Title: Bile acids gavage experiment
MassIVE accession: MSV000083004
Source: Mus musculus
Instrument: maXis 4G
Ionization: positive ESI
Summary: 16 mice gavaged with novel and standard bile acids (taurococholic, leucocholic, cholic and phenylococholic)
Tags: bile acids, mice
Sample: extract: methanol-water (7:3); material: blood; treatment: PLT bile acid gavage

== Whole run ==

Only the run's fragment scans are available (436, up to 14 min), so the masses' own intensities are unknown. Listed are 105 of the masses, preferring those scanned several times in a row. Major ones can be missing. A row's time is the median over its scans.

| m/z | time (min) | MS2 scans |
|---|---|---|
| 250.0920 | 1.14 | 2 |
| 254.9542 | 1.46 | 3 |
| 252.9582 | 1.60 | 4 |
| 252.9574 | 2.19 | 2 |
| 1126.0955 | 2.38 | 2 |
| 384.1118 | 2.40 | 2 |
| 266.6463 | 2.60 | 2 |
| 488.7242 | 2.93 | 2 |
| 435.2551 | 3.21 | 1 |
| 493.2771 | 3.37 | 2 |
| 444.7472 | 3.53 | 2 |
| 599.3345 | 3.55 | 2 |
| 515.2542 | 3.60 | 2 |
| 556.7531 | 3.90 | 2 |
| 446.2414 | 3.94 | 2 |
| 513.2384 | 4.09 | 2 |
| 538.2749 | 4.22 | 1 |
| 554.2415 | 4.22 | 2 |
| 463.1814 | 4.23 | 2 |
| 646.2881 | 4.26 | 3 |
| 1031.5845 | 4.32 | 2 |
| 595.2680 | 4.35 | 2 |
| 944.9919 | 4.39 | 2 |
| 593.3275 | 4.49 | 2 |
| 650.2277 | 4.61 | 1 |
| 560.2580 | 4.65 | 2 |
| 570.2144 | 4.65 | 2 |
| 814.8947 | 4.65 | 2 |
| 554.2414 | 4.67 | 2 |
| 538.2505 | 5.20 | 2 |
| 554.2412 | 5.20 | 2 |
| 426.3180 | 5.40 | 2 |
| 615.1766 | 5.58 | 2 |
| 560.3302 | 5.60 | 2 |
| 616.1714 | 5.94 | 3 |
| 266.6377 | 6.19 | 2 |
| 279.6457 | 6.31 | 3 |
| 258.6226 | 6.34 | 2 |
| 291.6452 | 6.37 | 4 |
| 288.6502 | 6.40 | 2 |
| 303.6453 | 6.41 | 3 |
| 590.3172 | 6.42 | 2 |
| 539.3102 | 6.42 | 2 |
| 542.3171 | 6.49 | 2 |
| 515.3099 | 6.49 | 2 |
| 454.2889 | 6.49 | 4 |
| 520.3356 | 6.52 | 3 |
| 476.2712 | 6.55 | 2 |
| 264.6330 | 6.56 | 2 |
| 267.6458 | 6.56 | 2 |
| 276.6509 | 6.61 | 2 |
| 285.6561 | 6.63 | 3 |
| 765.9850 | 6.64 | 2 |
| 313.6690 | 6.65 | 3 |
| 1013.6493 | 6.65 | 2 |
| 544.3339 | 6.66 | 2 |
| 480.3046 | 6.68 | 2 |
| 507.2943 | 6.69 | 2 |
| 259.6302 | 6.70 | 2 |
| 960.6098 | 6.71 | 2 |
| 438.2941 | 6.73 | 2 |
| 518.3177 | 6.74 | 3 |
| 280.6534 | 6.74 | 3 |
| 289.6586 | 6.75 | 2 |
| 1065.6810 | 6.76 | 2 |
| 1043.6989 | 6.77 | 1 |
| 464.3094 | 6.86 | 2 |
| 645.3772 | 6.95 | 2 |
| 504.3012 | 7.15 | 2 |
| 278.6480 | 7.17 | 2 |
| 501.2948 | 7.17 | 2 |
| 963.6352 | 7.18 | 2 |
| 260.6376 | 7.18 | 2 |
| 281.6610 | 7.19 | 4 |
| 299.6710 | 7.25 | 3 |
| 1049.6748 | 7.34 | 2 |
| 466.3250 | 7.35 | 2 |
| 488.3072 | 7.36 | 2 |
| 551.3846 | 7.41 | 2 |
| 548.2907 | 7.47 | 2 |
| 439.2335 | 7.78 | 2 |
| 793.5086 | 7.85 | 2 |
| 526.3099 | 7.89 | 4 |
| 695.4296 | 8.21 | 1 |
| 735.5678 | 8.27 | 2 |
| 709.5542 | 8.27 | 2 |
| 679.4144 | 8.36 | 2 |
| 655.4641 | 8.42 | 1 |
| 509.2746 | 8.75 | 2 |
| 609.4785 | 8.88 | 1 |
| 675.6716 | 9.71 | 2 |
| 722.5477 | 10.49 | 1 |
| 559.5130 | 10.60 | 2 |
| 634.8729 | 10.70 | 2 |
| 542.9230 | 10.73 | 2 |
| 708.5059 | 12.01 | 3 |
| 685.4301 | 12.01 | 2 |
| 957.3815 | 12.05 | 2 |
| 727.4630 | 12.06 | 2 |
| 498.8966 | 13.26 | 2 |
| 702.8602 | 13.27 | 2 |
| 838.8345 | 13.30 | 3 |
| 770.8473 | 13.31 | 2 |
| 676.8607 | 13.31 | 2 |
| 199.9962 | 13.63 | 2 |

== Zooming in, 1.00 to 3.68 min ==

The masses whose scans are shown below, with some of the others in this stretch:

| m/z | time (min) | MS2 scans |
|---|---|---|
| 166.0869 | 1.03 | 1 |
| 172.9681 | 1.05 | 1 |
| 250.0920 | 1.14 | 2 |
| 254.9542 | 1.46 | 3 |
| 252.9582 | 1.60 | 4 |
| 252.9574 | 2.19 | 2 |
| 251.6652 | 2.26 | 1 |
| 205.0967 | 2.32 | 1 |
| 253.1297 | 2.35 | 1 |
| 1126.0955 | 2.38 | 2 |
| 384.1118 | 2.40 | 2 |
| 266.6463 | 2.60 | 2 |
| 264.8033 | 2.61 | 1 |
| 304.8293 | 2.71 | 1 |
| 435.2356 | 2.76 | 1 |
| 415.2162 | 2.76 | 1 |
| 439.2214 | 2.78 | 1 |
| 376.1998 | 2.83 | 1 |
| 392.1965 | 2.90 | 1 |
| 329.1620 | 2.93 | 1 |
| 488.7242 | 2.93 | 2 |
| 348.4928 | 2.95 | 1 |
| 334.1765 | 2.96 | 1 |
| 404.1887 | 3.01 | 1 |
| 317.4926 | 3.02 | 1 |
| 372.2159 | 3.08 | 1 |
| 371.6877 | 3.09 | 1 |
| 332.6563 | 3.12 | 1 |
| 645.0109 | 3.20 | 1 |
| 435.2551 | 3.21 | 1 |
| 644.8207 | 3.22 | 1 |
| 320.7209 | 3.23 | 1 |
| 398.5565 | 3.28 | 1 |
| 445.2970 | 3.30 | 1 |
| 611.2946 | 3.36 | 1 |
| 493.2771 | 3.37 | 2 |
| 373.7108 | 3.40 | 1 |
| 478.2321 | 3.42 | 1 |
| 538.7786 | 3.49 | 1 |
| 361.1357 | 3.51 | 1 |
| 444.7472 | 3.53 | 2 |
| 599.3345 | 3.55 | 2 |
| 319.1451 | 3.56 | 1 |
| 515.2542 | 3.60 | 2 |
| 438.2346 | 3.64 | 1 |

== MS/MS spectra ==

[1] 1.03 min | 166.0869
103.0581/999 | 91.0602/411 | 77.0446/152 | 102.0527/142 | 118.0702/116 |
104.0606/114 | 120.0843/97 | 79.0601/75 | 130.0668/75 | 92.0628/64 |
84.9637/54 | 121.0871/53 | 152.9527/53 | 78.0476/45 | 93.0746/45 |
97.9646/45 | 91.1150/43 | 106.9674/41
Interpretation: Best ion formula, uncertain: C9H12NO2+. Some main peaks are unassigned, so the spectrum may be mixed.

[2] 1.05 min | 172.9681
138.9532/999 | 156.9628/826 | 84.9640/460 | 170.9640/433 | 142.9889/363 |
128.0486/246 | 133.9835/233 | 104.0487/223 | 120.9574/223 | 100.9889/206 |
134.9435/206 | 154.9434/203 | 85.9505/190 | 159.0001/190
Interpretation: Reads as inorganic or metal-containing ion.

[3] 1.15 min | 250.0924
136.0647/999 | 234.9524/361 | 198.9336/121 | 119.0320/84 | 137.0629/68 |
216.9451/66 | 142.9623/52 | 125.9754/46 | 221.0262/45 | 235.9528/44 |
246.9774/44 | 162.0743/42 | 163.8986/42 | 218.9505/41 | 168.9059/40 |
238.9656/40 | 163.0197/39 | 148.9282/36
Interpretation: Best ion formula, uncertain: C10H12N5O3+. This scan alone may not settle the call. Some main peaks are unassigned, so the spectrum may be mixed.

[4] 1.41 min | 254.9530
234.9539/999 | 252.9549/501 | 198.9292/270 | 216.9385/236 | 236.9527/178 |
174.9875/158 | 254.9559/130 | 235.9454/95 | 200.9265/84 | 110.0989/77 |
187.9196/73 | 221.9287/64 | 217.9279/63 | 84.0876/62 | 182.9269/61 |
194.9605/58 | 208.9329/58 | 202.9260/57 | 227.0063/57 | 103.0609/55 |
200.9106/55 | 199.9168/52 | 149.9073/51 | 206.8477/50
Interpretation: Reads as inorganic or metal-containing ion.

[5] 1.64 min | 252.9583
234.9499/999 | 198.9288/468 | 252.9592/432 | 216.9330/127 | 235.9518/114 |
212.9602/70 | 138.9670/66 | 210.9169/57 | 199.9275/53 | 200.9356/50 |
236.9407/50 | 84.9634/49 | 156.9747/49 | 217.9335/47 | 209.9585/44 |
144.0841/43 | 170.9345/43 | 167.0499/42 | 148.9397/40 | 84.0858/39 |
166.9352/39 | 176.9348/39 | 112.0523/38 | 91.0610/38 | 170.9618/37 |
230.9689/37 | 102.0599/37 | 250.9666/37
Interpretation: Reads as inorganic or metal-containing ion.

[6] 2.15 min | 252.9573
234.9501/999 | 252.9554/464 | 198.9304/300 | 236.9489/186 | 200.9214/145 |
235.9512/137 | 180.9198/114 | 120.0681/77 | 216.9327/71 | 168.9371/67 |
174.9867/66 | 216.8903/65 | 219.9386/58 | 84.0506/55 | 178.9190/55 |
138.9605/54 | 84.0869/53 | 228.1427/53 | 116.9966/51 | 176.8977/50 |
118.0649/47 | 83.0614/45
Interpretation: Reads as inorganic or metal-containing ion.

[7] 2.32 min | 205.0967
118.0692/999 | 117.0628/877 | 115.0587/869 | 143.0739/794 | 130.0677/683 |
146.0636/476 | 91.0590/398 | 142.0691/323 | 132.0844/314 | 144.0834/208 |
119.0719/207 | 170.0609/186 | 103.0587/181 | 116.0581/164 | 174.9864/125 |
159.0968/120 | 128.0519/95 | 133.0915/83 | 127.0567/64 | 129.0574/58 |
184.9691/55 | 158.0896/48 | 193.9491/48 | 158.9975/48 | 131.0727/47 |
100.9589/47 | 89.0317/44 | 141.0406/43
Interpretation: Neutral losses: H2O + NH3 to 170.0609, C2H5NO2 to 130.0677. No formula scored well. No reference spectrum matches.

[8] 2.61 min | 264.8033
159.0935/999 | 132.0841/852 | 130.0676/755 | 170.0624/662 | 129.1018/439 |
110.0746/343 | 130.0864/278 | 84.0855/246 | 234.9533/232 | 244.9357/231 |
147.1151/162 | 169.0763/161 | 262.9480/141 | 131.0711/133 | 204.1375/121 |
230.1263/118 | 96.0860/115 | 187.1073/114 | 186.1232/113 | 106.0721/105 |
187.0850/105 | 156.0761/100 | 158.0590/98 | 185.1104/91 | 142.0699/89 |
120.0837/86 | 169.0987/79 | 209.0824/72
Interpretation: No formula scored well. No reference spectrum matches.

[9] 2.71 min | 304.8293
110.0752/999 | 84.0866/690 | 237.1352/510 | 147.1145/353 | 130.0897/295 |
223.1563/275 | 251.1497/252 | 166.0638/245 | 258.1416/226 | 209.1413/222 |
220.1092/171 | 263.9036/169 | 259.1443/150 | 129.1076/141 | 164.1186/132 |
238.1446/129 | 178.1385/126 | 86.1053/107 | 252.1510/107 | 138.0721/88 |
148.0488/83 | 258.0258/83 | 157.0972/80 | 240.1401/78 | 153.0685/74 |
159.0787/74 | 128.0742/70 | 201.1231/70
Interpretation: No formula scored well. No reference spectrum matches.

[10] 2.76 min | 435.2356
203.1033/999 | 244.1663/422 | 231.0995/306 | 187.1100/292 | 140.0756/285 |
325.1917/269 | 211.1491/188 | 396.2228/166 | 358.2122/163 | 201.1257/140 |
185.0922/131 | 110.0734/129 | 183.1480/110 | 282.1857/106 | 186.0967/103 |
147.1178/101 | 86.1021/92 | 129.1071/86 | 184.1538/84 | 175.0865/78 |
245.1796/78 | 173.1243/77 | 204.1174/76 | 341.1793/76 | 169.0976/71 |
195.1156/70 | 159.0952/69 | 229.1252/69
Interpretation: No formula scored well. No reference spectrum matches.

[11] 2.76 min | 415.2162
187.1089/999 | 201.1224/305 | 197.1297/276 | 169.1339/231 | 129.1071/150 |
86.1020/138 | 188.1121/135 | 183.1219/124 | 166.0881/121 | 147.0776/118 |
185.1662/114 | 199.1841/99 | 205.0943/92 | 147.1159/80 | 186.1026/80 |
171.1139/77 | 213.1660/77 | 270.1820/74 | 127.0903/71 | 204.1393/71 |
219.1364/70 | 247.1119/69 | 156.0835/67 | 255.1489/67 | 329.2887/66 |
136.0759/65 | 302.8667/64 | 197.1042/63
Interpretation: No formula scored well. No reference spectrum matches.

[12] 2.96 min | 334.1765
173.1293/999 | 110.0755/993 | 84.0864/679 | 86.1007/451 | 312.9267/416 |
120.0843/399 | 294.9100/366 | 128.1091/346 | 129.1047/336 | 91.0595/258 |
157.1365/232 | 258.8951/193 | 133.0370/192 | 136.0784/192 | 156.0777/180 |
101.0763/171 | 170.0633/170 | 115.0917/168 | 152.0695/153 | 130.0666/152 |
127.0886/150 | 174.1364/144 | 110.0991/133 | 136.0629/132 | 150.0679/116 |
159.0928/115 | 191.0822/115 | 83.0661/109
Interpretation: Best ion formula, uncertain: C14H28N3O4S+. This scan alone may not settle the call. Some main peaks are unassigned, so the spectrum may be mixed.

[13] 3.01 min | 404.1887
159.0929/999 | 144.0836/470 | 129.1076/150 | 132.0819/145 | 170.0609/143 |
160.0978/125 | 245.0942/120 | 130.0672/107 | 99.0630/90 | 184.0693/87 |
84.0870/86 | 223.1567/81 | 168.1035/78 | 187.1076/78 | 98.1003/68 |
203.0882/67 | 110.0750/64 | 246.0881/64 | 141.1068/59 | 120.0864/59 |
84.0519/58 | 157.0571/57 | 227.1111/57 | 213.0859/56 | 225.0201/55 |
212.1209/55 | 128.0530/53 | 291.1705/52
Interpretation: Likely formula C19H25N5O5 ([M+H]+, ion C19H26N5O5+). This scan alone may not settle the call.
Structure candidates for C19H25N5O5 [M+H]+, most likely first: CC(N)C(=O)NC(C)C(=O)NC(Cc1c[nH]c2ccccc12)C(=O)NCC(=O)O (in silico): 16%; not listed: 84%
Peaks: m/z 132.0819 C9H10N+; m/z 159.0929 C10H11N2+; m/z 170.0609 C11H8NO+; m/z 187.1076 C8H15N2O3+; m/z 245.0942 C16H11N3+•; m/z 246.0881 C12H12N3O3+; m/z 291.1705 C16H23N2O3+

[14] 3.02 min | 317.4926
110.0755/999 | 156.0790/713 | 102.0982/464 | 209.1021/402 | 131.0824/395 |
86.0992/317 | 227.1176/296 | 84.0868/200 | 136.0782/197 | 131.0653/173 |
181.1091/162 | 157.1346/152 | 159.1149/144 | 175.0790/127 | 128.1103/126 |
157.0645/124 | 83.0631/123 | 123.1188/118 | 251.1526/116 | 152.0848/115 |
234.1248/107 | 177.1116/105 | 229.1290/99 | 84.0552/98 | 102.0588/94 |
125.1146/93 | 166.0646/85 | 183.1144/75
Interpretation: No formula scored well. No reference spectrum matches.

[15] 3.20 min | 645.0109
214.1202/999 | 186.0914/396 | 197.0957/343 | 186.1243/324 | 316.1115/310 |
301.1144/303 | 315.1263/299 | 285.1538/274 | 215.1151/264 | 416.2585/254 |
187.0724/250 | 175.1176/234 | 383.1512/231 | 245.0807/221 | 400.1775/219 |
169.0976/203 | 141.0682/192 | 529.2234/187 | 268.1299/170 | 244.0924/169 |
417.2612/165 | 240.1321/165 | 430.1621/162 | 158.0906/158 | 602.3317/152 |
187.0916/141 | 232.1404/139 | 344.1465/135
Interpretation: No formula scored well. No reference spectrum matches.

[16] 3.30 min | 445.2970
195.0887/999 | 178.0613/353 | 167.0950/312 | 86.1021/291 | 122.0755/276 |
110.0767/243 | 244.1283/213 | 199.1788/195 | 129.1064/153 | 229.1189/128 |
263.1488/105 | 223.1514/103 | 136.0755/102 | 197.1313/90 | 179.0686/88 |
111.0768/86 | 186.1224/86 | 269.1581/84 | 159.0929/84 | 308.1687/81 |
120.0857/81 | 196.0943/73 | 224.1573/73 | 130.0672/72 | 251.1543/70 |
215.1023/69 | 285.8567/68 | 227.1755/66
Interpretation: No formula scored well. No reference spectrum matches.

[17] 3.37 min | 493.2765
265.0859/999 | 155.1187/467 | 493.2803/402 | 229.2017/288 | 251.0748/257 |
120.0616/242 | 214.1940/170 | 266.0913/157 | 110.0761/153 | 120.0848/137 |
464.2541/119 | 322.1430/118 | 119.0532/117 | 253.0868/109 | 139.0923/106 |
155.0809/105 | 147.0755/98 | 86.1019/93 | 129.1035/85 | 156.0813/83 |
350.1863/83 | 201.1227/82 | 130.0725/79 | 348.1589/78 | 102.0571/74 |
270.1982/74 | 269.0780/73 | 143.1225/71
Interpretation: Tentatively O=C1C2c3cc(ccc3OC2c2ccc(O)cc2)C2CC(O)=NCCCN1CCCCNCCCN2 or a related isomer (C28H36N4O4, [M+H]+). This scan alone may not settle the call.
Structure candidates for C28H36N4O4 [M+H]+, most likely first: O=C1C2c3cc(ccc3OC2c2ccc(O)cc2)C2CC(O)=NCCCN1CCCCNCCCN2: 31%; O=C1CC2NCCCNCCCCN(CCCN1)C(=O)C=Cc1ccc(O)c(c1)Oc1ccc2cc1: 11%; O=C1CC2NCCCNCCCCN(CCCN1)C(=O)C1c3c(cccc32)OC1c1ccc(O)cc1: 10%; O=C1CC2NCCCCNCCCN(CCCN1)C(=O)C1c3cc2ccc3OC1c1ccc(O)cc1: 5%; not listed: 43%
Peaks: m/z 155.0809 C7H11N2O2+; m/z 155.1187 C8H15N2O+; m/z 156.0813 C11H10N+; m/z 201.1227 C9H17N2O3+; m/z 229.2017 C11H25N4O+; m/z 253.0868 C16H13O3+; m/z 265.0859 C17H13O3+; m/z 322.1430 C18H18N4O2+•; m/z 350.1863 C21H24N3O2+; m/z 464.2541 C27H34N3O4+ (loss of CH3N); m/z 493.2803 precursor

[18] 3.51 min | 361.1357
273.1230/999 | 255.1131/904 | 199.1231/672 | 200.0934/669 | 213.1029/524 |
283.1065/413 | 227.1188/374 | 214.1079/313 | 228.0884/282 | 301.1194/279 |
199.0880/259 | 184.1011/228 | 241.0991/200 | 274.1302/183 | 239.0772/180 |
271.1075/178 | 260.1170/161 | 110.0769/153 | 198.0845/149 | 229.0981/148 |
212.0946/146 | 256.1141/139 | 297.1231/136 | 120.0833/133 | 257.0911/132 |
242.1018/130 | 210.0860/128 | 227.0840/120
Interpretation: Best ion formula, uncertain: C18H21N2O6+.
Peaks: m/z 199.1231 C13H15N2+; m/z 212.0946 C13H12N2O+•; m/z 213.1029 C13H13N2O+; m/z 214.1079 C10H16NO4+; m/z 227.1188 C14H15N2O+; m/z 229.0981 C13H13N2O2+; m/z 242.1018 C11H16NO5+; m/z 255.1131 C15H15N2O2+; m/z 271.1075 C15H15N2O3+ (loss of C3H6O3); m/z 273.1230 C15H17N2O3+ (loss of C3H4O3); m/z 297.1231 C17H17N2O3+ (loss of CH2O2 + H2O); m/z 301.1194 C16H17N2O4+ (loss of C2H4O2)

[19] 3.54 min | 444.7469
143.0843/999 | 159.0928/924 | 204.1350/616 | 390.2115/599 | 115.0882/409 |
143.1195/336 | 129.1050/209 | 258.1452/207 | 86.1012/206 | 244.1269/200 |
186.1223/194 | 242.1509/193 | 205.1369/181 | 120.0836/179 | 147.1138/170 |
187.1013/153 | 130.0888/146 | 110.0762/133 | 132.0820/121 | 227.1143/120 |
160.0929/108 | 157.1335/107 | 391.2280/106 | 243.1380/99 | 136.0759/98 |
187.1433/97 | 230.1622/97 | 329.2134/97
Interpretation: No formula scored well. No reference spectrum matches.

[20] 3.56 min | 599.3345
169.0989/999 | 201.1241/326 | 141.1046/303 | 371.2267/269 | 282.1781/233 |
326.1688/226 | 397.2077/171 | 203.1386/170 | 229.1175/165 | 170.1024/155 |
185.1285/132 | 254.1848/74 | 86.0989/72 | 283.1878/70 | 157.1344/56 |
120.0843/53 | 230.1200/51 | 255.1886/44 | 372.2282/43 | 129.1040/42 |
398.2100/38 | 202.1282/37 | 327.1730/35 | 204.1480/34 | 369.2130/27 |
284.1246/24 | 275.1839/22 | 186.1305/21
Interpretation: Likely formula C27H46N6O9 ([M+H]+, ion C27H47N6O9+).
Peaks: m/z 157.1344 C8H17N2O+; m/z 185.1285 C9H17N2O2+; m/z 201.1241 C9H17N2O3+; m/z 203.1386 C9H19N2O3+; m/z 229.1175 C8H15N5O3+•; m/z 282.1781 C9H24N5O5+; m/z 283.1878 C12H23N6O2+; m/z 397.2077 C18H29N4O6+

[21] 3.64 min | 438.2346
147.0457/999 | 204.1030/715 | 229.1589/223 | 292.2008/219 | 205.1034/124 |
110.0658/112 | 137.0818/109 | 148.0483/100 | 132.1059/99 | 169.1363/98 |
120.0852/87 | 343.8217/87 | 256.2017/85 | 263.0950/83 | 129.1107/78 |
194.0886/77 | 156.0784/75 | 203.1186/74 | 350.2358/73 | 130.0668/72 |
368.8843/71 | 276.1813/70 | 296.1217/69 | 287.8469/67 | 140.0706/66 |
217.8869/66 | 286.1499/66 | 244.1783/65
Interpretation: Best ion formula, uncertain: C25H32N3O4+.

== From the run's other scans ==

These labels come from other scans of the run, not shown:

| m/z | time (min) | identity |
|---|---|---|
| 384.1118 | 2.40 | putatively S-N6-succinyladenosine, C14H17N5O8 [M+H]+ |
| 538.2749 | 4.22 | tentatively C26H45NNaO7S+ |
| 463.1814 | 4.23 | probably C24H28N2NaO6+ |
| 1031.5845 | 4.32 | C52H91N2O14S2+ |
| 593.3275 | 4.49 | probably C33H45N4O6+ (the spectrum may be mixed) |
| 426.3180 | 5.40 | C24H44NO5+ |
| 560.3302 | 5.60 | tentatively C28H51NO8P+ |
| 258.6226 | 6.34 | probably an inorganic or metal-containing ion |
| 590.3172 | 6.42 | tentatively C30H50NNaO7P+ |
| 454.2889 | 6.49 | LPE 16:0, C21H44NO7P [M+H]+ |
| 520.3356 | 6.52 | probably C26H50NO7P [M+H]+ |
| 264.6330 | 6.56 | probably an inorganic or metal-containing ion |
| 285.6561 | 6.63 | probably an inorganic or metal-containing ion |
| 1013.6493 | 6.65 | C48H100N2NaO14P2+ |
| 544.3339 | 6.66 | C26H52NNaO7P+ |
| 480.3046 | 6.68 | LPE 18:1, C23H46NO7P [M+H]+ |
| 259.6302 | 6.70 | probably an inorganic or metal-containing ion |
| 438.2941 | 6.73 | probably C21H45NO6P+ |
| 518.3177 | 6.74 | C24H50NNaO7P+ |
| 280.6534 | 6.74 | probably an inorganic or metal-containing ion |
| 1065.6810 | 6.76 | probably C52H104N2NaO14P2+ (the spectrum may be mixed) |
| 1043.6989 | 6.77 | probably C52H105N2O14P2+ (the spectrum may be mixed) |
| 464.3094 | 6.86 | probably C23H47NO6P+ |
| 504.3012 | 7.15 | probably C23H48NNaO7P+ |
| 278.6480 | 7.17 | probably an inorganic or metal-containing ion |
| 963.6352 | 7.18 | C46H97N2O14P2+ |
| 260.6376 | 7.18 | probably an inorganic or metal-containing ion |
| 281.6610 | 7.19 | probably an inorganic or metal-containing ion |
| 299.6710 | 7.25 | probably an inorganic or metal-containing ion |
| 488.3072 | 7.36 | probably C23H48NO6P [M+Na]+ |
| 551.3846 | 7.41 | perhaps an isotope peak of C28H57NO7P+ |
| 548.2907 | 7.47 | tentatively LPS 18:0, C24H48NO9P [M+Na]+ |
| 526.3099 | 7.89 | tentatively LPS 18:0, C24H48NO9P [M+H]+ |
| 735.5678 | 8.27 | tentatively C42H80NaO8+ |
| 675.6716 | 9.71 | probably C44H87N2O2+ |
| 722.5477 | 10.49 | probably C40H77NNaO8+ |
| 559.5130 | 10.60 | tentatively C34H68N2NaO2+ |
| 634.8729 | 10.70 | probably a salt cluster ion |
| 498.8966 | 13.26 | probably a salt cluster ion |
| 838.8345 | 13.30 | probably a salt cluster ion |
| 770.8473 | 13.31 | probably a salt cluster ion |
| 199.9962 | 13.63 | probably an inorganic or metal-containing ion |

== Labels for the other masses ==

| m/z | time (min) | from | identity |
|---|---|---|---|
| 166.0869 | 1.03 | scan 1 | tentatively C9H12NO2+ (the spectrum may be mixed) |
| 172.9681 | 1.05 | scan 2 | probably an inorganic or metal-containing ion |
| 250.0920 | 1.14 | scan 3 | tentatively C10H12N5O3+ (the spectrum may be mixed) |
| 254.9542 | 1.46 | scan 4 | probably an inorganic or metal-containing ion |
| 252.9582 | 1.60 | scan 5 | probably an inorganic or metal-containing ion |
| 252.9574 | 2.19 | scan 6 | probably an inorganic or metal-containing ion |
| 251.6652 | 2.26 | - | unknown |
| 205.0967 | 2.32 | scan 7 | unknown |
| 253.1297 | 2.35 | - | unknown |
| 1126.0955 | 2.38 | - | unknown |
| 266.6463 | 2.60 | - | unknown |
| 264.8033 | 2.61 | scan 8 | unknown |
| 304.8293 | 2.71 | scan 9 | unknown |
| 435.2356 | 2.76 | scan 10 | unknown |
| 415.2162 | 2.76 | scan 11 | unknown |
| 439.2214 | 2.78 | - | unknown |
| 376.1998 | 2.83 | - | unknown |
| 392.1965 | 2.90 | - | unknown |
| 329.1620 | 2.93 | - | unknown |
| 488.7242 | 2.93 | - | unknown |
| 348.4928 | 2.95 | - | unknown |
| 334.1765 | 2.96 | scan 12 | tentatively C14H28N3O4S+ (the spectrum may be mixed) |
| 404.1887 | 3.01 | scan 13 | probably C19H25N5O5 [M+H]+ |
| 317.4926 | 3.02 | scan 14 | unknown |
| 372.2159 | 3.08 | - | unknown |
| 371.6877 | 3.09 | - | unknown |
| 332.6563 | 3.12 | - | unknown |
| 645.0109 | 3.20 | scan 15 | unknown |
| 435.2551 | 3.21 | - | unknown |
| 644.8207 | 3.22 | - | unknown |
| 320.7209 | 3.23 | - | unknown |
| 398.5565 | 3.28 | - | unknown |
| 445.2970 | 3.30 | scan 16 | unknown |
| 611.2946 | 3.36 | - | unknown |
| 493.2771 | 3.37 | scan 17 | tentatively O=C1C2c3cc(ccc3OC2c2ccc(O)cc2)C2CC(O)=NCCCN1CCCCNCCCN2 or an isomer, C28H36N4O4 [M+H]+ |
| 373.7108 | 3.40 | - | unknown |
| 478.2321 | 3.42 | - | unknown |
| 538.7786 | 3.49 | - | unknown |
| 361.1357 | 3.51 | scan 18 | tentatively C18H21N2O6+ |
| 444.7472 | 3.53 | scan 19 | unknown |
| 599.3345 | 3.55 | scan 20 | probably C27H46N6O9 [M+H]+ |
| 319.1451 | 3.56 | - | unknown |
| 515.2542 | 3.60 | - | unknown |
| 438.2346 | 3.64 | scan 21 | tentatively C25H32N3O4+ |
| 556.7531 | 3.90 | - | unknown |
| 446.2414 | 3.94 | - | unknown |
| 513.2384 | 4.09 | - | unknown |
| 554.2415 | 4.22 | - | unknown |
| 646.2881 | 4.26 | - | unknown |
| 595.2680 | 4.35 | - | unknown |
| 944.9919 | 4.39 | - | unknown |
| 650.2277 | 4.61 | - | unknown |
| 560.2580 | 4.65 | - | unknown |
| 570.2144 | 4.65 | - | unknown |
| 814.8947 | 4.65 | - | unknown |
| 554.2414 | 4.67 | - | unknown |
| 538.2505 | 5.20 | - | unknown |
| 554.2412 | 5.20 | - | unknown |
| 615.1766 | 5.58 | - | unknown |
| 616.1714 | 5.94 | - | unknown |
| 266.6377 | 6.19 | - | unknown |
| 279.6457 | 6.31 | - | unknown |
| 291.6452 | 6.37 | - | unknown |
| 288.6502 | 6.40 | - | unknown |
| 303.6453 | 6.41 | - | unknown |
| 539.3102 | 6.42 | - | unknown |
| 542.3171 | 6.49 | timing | probably [M+Na]+ of the molecule that gives 520.3356 (C26H50NO7P) |
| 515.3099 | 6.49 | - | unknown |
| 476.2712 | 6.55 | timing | probably [M+Na]+ of the molecule that gives 454.2889 (LPE 16:0) |
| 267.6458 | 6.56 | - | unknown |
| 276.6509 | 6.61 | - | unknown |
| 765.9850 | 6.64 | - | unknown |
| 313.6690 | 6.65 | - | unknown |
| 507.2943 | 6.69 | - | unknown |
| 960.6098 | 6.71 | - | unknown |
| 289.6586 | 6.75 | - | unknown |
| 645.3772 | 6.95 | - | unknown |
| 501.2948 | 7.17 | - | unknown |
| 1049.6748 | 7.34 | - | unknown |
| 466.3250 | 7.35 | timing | probably [M+H]+ of the molecule that gives 488.3072 (C23H48NO6P) |
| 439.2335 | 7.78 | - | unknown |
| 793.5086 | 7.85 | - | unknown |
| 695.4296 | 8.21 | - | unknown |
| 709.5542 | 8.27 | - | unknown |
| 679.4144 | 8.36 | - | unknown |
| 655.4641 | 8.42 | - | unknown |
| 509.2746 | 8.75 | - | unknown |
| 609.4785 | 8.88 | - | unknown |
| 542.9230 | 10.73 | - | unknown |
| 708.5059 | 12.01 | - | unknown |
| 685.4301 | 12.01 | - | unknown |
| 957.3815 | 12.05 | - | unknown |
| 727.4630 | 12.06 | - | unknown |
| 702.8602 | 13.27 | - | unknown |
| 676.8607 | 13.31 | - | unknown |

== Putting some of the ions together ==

- At 6.49 min, 2 masses probably come from one molecule, LPE 16:0 (C21H44NO7P): 454.2889 [M+H]+ and 476.2712 [M+Na]+.
- At 6.52 min, 2 masses probably come from one molecule, C26H50NO7P: 520.3356 [M+H]+ and 542.3171 [M+Na]+.
- At 7.36 min, 2 masses probably come from one molecule, C23H48NO6P: 488.3072 [M+Na]+ and 466.3250 [M+H]+.